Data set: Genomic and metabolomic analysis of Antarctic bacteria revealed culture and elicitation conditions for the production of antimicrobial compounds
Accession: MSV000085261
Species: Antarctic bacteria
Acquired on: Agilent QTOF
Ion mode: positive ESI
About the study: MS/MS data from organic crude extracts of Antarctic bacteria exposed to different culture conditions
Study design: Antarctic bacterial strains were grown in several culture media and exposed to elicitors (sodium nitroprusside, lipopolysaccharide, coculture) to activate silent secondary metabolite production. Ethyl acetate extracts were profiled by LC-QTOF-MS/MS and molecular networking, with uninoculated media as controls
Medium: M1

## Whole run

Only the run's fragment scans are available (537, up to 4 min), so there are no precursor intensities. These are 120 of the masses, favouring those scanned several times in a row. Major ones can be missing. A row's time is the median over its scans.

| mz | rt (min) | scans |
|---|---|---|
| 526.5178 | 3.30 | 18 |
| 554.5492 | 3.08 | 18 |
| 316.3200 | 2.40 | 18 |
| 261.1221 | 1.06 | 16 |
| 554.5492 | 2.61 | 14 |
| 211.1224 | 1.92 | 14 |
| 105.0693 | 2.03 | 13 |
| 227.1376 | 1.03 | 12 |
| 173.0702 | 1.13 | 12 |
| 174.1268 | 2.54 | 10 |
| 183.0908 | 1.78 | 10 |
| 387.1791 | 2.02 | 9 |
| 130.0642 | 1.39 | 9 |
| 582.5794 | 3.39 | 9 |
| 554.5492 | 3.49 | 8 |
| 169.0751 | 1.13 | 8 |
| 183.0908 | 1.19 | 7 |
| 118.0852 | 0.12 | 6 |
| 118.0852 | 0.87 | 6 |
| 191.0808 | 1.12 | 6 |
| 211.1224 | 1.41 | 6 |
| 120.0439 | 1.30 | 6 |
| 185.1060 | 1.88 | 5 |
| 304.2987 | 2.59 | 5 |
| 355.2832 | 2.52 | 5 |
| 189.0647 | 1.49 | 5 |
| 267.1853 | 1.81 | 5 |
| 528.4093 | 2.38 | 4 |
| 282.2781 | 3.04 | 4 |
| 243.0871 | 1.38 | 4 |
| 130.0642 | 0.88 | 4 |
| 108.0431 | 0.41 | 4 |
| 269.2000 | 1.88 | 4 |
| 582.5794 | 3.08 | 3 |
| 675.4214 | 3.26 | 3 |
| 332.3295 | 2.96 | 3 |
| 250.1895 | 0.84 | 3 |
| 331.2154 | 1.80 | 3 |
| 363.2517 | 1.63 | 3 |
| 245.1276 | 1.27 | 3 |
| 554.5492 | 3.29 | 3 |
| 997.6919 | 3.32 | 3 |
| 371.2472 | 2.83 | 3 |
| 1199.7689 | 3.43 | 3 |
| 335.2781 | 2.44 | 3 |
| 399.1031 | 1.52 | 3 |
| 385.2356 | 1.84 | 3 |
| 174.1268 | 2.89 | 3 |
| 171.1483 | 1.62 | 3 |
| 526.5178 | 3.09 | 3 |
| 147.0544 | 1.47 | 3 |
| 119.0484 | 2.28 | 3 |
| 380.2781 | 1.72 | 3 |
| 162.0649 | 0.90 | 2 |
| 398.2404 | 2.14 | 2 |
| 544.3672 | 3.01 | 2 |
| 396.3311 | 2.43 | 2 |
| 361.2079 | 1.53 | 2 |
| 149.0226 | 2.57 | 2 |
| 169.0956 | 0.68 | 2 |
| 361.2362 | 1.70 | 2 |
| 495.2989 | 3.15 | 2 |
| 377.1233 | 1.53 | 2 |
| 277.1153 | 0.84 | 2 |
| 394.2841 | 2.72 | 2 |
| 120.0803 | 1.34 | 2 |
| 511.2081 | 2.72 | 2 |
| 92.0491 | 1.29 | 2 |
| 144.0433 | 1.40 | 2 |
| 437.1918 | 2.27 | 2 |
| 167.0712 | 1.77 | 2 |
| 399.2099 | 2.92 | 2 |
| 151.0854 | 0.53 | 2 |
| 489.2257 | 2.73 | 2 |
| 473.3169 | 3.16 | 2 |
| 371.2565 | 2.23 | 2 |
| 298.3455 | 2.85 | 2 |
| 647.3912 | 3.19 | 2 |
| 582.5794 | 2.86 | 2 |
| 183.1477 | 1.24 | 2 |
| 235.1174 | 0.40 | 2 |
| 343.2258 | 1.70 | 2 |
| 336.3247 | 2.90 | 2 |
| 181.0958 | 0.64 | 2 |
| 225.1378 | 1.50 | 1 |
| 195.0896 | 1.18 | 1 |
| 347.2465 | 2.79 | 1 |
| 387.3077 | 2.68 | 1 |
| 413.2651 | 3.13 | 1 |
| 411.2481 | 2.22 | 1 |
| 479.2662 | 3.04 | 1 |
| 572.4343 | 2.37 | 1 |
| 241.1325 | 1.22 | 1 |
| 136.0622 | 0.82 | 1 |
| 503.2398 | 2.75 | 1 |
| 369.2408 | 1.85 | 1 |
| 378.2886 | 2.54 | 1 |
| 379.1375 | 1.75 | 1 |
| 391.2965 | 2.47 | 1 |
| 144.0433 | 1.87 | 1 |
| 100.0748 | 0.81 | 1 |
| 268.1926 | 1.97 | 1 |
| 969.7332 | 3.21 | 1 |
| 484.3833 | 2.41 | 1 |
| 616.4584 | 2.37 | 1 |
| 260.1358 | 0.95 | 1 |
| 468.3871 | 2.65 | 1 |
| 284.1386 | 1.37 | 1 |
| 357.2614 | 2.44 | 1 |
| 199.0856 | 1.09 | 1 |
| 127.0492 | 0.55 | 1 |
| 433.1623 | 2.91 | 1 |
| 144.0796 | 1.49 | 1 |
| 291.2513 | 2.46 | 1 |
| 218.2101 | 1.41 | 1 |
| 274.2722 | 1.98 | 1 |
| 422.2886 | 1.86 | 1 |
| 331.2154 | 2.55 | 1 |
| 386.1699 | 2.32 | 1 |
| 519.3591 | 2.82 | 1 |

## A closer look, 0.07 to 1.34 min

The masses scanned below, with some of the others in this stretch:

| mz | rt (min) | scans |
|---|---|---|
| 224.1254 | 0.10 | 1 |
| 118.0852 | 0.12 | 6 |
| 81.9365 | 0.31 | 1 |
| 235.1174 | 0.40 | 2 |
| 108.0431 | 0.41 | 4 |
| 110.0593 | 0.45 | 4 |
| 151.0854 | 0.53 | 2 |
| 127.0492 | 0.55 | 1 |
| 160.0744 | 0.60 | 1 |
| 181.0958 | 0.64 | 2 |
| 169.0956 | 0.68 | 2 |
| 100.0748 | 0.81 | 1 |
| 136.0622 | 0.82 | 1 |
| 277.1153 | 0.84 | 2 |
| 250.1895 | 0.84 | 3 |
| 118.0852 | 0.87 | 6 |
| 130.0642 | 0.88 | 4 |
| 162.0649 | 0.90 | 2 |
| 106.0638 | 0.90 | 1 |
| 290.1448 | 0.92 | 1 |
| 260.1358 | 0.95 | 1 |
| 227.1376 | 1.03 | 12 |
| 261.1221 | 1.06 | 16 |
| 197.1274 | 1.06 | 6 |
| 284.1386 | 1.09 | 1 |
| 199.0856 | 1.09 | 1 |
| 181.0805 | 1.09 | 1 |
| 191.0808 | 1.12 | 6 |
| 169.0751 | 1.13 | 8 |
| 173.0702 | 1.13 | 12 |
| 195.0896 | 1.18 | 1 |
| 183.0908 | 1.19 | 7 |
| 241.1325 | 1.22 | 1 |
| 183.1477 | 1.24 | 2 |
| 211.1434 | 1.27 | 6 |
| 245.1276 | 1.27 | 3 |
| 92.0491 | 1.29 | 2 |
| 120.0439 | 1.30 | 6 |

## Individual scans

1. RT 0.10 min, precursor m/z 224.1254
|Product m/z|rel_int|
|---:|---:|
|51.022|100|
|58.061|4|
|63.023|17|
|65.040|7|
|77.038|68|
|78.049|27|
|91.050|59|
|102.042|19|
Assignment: Ion formula C12H18NO3+; adduct and structure open. A better scan would help confirm this. Confidence 0.91.
Peaks:
51.022: C4H3+
63.023: C5H3+
77.038: C6H5+

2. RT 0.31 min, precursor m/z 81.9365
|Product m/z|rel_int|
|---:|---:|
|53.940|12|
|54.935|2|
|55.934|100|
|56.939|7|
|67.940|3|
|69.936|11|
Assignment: Reads as inorganic or metal-containing ion. Confidence 0.80.

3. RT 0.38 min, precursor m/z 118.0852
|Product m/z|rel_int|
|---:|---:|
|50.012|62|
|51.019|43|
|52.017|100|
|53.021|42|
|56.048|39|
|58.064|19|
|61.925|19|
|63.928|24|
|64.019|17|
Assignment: Tentative composition C5H12NO2+. Much of the strong signal is not assigned to this ion.

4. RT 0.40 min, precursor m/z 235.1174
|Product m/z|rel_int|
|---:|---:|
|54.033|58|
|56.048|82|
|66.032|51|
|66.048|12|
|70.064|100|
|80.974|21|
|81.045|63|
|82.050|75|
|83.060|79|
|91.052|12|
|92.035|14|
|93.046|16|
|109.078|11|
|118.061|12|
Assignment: [M+H]+ of C11H14N4O2; a weak lead is Cyclo(his-pro), O=C1C(Cc2cnc[nH]2)N=C(O)C2CCCN12 or something close to it. Confidence 0.67. Likely class: Carboxylic acids and derivatives.
Peaks:
54.033: C3H4N+
56.048: C3H6N+
66.032: C4H4N+
70.064: C4H8N+
81.045: C4H5N2+
83.060: C4H7N2+
93.046: C5H5N2+
118.061: C3H8N3O2+
Possible structures for C11H14N4O2 [M+H]+ (probability):
Cyclo(his-pro), O=C1C(Cc2cnc[nH]2)N=C(O)C2CCCN12 (35%)
none of these (65%)

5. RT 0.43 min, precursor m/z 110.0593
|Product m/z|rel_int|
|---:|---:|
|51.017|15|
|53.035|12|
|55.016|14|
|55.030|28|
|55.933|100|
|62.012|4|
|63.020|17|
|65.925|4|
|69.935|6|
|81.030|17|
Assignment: Ion formula C6H8NO+; adduct and structure open. A better scan would help confirm this. Much of the strong signal is not assigned to this ion.

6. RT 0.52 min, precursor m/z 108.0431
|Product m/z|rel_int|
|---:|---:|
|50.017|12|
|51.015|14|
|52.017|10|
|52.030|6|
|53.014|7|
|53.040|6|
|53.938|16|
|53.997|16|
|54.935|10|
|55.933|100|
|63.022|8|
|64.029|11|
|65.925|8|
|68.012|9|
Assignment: C6H6NO+; most likely C6H5NO as [M+H]+. No structure assigned. Much of the strong signal is not assigned to this ion.

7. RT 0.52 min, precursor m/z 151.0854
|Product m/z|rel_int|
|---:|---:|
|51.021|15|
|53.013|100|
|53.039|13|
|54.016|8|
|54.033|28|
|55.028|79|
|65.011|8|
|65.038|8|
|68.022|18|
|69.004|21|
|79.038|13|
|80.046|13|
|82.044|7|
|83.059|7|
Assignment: Tentative composition C8H11N2O+. Confidence 0.61.
Peaks:
53.013: C2HN2+
53.039: C4H5+
54.033: C3H4N+
55.028: C2H3N2+
65.038: C5H5+
83.059: C4H7N2+

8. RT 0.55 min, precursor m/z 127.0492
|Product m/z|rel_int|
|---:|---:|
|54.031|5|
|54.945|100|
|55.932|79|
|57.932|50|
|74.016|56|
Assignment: Tentative composition C5H7N2O2+. Much of the strong signal is not assigned to this ion.

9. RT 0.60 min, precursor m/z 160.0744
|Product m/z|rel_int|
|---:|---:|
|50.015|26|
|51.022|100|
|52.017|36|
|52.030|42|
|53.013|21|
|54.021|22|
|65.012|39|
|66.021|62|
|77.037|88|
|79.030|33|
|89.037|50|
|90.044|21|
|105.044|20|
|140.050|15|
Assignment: C10H10NO+; most likely C10H9NO as [M+H]+. No structure assigned. A better scan would help confirm this. Confidence 0.89.
Peaks:
51.022: C4H3+
52.017: C3H2N+
77.037: C6H5+
89.037: C7H5+

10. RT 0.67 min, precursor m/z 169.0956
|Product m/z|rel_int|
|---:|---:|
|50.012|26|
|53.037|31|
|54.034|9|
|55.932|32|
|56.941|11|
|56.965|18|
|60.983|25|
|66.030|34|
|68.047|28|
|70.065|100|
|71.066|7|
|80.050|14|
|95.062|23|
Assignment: Ion formula C8H13N2O2+; adduct and structure open. A better scan would help confirm this. Much of the strong signal is not assigned to this ion.

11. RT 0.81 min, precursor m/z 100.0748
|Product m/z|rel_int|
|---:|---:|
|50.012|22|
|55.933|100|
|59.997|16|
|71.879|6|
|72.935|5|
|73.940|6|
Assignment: Tentative composition C5H10NO+. Much of the strong signal is not assigned to this ion.

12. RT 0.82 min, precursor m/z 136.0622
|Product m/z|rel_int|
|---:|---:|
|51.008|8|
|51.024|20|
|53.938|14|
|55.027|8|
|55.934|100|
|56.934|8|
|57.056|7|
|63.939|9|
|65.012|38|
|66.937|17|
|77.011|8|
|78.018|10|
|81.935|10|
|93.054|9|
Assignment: Ion formula C5H6N5+; adduct and structure open. A better scan would help confirm this. Much of the strong signal is not assigned to this ion.

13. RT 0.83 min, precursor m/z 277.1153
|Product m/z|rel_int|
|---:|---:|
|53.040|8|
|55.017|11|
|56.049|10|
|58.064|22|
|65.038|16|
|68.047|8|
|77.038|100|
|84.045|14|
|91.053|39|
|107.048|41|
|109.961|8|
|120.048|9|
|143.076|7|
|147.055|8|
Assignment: [M+H]+ of C14H16N2O4; a weak lead is cyclo(3-Hydroxy-Pro-Tyr), O=C1NC(Cc2ccc(O)cc2)C(=O)N2CC(O)CC12 or something close to it. Confidence 0.59. Likely class: Carboxylic acids and derivatives.
Peaks:
53.040: C4H5+
55.017: C3H3O+
56.049: C3H6N+
58.064: C3H8N+
65.038: C5H5+
77.038: C6H5+
84.045: C4H6NO+
91.053: C7H7+
107.048: C7H7O+
147.055: C8H7N2O+

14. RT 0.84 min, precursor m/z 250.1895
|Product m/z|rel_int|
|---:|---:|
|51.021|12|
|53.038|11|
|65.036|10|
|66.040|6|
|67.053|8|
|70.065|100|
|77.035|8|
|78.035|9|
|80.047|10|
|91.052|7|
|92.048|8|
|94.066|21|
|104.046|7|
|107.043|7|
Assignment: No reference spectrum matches. Formula candidates: C14H24N3O+, score 0.11. Fragments with one fitting formula: 94.066 C6H8N+, 70.065 C4H8N+. Often a marker: 70.065 (proline immonium); isomers are possible.

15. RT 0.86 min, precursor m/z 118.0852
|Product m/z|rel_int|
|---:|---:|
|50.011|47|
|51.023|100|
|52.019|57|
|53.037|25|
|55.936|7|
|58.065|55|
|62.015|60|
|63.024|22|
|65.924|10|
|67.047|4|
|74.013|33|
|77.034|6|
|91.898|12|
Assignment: Tentative composition C5H12NO2+. Confidence 0.67.
Peaks:
51.023: C4H3+
52.019: C3H2N+
53.037: C4H5+
58.065: C3H8N+

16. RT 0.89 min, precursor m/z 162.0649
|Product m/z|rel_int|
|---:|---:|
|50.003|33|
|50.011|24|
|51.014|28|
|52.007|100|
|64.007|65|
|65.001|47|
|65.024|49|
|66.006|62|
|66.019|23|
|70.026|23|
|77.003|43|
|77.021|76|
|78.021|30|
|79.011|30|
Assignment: Ion formula C8H8N3O+; adduct and structure open. A better scan would help confirm this. Much of the strong signal is not assigned to this ion.

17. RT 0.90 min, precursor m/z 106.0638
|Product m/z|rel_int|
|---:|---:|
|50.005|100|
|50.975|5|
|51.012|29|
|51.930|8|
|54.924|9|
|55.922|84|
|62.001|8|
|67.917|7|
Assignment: Tentative composition C7H8N+. A better scan would help confirm this. Much of the strong signal is not assigned to this ion.

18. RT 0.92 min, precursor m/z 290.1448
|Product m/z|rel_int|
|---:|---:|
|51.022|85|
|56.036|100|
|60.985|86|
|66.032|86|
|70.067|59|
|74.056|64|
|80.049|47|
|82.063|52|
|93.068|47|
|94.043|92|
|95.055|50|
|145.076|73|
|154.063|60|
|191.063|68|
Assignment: Tentative composition C13H21N3NaO3+. This ion alone may not settle the call. Confidence 0.54.
Peaks:
66.032: C2H5NNa+
80.049: C5H6N+
145.076: C9H9N2+

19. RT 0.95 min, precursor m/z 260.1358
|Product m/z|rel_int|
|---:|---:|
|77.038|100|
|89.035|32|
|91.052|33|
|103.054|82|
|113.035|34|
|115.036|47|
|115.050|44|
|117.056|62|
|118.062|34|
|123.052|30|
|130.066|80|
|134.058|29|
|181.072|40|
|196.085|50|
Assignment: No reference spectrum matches. Formula: undetermined. Fragments with one fitting formula: 103.054 C8H7+.

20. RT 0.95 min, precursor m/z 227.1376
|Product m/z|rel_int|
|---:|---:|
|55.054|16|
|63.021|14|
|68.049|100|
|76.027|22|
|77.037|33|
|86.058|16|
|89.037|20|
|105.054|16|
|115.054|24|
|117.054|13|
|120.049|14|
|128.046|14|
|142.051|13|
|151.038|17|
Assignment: Tentative composition C11H19N2O3+. A better scan would help confirm this. Confidence 0.88.
Peaks:
55.054: C4H7+
63.021: C5H3+
68.049: C4H6N+
77.037: C6H5+
86.058: C4H8NO+
89.037: C7H5+
105.054: C4H9O3+
115.054: C9H7+
117.054: C5H9O3+
142.051: C6H8NO3+

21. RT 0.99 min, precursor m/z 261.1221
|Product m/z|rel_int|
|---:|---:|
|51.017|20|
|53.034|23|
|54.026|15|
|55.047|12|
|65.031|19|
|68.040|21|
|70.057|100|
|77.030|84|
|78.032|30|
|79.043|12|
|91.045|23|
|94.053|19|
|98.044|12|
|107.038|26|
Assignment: Ion formula C14H17N2O3+; adduct and structure open. A better scan would help confirm this. Much of the strong signal is not assigned to this ion.

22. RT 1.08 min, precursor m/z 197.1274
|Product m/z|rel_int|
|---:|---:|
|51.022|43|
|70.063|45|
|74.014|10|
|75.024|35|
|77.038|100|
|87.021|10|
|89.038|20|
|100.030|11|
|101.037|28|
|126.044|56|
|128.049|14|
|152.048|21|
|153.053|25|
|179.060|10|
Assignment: C10H17N2O2+; most likely C10H16N2O2 as [M+H]+. No structure assigned. Confidence 0.80.
Peaks:
51.022: C4H3+
77.038: C6H5+
89.038: C7H5+
101.037: C8H5+

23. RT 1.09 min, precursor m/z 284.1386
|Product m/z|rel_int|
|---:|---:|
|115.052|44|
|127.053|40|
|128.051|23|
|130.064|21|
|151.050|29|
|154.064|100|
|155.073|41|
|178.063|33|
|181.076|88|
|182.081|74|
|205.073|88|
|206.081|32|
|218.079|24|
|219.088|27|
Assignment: C16H18N3O2+; most likely C16H17N3O2 as [M+H]+. No structure assigned. Confidence 0.77. Likely class: Harmala alkaloids.
Peaks:
115.052: C9H7+
127.053: C10H7+
130.064: C9H8N+
151.050: C7H7N2O2+
154.064: C11H8N+
178.063: C13H8N+
181.076: C12H9N2+
205.073: C14H9N2+

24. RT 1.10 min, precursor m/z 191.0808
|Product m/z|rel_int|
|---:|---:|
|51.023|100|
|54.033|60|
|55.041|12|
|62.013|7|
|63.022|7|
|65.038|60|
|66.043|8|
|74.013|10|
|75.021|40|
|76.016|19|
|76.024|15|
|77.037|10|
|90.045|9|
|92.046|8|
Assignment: C10H11N2O2+; most likely C10H10N2O2 as [M+H]+. No structure assigned. Confidence 0.90.
Peaks:
51.023: C4H3+
54.033: C3H4N+
63.022: C5H3+
65.038: C5H5+
77.037: C6H5+

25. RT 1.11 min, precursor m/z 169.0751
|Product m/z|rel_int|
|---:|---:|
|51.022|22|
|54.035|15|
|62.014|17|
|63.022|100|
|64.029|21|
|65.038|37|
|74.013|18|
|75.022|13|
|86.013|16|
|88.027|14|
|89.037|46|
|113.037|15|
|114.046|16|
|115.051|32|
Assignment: [M+H]+ of C11H8N2; best candidate, uncertain: Norharman, c1ccc2c(c1)[nH]c1cnccc12. Confidence 0.52.
Peaks:
51.022: C4H3+
54.035: C3H4N+
63.022: C5H3+
65.038: C5H5+
89.037: C7H5+
113.037: C9H5+
Possible structures for C11H8N2 [M+H]+ (probability):
Norharman, c1ccc2c(c1)[nH]c1cnccc12 (52%)
C1=Cc2c[nH]c3cccc(c23)C=N1 (4%)
none of these (44%)

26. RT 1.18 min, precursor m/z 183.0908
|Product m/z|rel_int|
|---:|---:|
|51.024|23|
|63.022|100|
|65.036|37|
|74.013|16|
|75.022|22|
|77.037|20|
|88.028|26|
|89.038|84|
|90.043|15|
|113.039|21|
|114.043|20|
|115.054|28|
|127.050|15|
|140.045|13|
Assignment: [M+H]+ of C12H10N2; best candidate, uncertain: Harman, Cc1nccc2c1[nH]c1ccccc12. Confidence 0.53.
Peaks:
51.024: C4H3+
63.022: C5H3+
77.037: C6H5+
89.038: C7H5+
113.039: C9H5+
115.054: C9H7+
Possible structures for C12H10N2 [M+H]+ (probability):
Harman, Cc1nccc2c1[nH]c1ccccc12 (53%)
Marinoquinoline A, Cc1nc2ccccc2c2cc[nH]c12 (3%)
none of these (44%)

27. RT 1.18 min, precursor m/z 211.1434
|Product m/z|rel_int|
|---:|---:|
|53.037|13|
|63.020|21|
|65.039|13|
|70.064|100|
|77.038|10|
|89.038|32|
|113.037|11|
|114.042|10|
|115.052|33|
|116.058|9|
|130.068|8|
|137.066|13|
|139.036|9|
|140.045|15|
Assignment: C11H19N2O2+; most likely C11H18N2O2 as [M+H]+. No structure assigned. A better scan would help confirm this. Confidence 0.83.
Peaks:
65.039: C5H5+
70.064: C4H8N+
77.038: C6H5+
89.038: C7H5+
113.037: C9H5+

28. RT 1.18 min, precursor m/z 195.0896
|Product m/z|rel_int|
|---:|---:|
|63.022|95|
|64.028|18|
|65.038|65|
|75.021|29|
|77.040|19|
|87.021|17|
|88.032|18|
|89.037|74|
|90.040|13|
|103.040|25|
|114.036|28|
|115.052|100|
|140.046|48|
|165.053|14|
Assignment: Tentative composition C13H11N2+. This ion alone may not settle the call. Much of the strong signal is not assigned to this ion.

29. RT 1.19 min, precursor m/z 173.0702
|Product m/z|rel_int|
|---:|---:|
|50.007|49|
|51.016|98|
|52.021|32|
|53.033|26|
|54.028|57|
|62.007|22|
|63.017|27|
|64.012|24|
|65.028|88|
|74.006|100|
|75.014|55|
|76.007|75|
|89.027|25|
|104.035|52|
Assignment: Comes out with scan 24, and together they fit one molecule, C10H10N2O2, as [M+H]+ there and [M+H-H2O]+ here. So this ion is probably C10H9N2O+.

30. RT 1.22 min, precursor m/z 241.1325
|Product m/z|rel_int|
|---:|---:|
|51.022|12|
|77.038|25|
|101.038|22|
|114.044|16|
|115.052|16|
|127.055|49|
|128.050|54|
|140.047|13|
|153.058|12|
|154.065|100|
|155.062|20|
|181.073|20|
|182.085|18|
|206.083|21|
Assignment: C15H17N2O+; most likely C15H16N2O as [M+H]+. No structure assigned. Confidence 0.91.
Peaks:
51.022: C4H3+
77.038: C6H5+
101.038: C8H5+
127.055: C10H7+
128.050: C9H6N+
154.065: C11H8N+

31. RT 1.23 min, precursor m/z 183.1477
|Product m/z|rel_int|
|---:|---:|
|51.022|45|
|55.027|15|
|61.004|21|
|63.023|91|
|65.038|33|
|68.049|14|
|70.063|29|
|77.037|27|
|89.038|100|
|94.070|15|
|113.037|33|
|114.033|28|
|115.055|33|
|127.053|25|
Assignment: C10H19N2O+; most likely C10H18N2O as [M+H]+. No structure assigned. A better scan would help confirm this. Confidence 0.75.
Peaks:
51.022: C4H3+
63.023: C5H3+
65.038: C5H5+
68.049: C4H6N+
77.037: C6H5+
89.038: C7H5+

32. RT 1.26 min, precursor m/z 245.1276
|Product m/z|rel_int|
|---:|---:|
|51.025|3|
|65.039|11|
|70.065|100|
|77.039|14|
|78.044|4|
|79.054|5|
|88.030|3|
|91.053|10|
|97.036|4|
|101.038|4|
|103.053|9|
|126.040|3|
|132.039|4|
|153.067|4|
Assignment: [M+H]+ of C14H16N2O2; a weak lead is cyclo(L-Phe-D-Pro), O=C1NC(Cc2ccccc2)C(=O)N2CCCC12 or something close to it. Confidence 0.69.
Peaks:
65.039: C5H5+
70.065: C4H8N+
77.039: C6H5+
79.054: C6H7+
91.053: C7H7+
103.053: C8H7+
153.067: C7H9N2O2+

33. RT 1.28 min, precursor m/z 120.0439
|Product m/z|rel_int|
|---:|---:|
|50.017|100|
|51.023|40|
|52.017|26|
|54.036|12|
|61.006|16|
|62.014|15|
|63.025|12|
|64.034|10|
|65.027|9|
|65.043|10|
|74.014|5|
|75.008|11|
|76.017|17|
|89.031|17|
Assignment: Ion formula C7H6NO+; adduct and structure open. A better scan would help confirm this. Much of the strong signal is not assigned to this ion.

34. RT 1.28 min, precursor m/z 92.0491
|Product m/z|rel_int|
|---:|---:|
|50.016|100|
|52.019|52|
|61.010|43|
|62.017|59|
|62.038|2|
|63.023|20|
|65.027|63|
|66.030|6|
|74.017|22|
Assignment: C6H6N+; most likely C6H5N as [M+H]+. No structure assigned. Confidence 0.90.
Peaks:
52.019: C3H2N+
63.023: C5H3+

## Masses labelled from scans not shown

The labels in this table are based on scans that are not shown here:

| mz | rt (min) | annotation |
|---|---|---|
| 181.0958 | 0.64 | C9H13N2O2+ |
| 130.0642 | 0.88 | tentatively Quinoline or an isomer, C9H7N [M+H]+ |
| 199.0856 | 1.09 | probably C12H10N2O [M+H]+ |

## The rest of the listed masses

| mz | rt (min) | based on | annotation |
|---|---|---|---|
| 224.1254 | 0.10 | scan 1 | probably C12H18NO3+ |
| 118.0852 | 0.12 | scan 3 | tentatively C5H12NO2+ (the spectrum may be mixed) |
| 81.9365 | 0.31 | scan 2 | probably an inorganic or metal-containing ion |
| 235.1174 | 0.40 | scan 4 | tentatively Cyclo(his-pro) or an isomer, C11H14N4O2 [M+H]+ |
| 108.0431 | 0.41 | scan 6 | probably C6H5NO [M+H]+ (the spectrum may be mixed) |
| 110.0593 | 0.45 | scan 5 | probably C6H8NO+ (the spectrum may be mixed) |
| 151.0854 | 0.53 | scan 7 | tentatively C8H11N2O+ |
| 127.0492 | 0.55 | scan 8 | tentatively C5H7N2O2+ (the spectrum may be mixed) |
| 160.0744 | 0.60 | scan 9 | probably C10H9NO [M+H]+ |
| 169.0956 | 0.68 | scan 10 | probably C8H13N2O2+ (the spectrum may be mixed) |
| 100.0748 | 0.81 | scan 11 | tentatively C5H10NO+ (the spectrum may be mixed) |
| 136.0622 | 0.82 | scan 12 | probably C5H6N5+ (the spectrum may be mixed) |
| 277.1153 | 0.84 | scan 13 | tentatively cyclo(3-Hydroxy-Pro-Tyr) or an isomer, C14H16N2O4 [M+H]+ |
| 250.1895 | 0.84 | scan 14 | unknown |
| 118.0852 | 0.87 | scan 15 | tentatively C5H12NO2+ |
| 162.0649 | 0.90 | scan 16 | probably C8H8N3O+ (the spectrum may be mixed) |
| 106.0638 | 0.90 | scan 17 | tentatively C7H8N+ (the spectrum may be mixed) |
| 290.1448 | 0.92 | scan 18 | tentatively C13H21N3NaO3+ |
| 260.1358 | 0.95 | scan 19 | unknown |
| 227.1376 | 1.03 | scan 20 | tentatively C11H19N2O3+ |
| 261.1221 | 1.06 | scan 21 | probably C14H17N2O3+ (the spectrum may be mixed) |
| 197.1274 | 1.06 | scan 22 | probably C10H16N2O2 [M+H]+ |
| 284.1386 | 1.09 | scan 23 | probably C16H17N3O2 [M+H]+ |
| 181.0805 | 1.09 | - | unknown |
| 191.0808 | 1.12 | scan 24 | probably C10H10N2O2 [M+H]+ |
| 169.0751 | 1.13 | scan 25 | tentatively Norharman, C11H8N2 [M+H]+ |
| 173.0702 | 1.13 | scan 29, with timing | probably [M+H-H2O]+ of the molecule that gives 191.0808 (C10H10N2O2) |
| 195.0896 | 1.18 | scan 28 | tentatively C13H11N2+ (the spectrum may be mixed) |
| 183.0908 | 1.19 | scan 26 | tentatively Harman, C12H10N2 [M+H]+ |
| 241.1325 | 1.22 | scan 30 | probably C15H16N2O [M+H]+ |
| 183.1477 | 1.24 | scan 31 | probably C10H18N2O [M+H]+ |
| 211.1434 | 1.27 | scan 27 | probably C11H18N2O2 [M+H]+ |
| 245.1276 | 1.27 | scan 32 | tentatively cyclo(L-Phe-D-Pro) or an isomer, C14H16N2O2 [M+H]+ |
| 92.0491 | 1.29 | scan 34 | probably C6H5N [M+H]+ |
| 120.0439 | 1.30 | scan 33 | probably C7H6NO+ (the spectrum may be mixed) |

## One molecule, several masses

- At 1.12 min, 2 masses probably come from one molecule, C10H10N2O2: 191.0808 [M+H]+ and 173.0702 [M+H-H2O]+.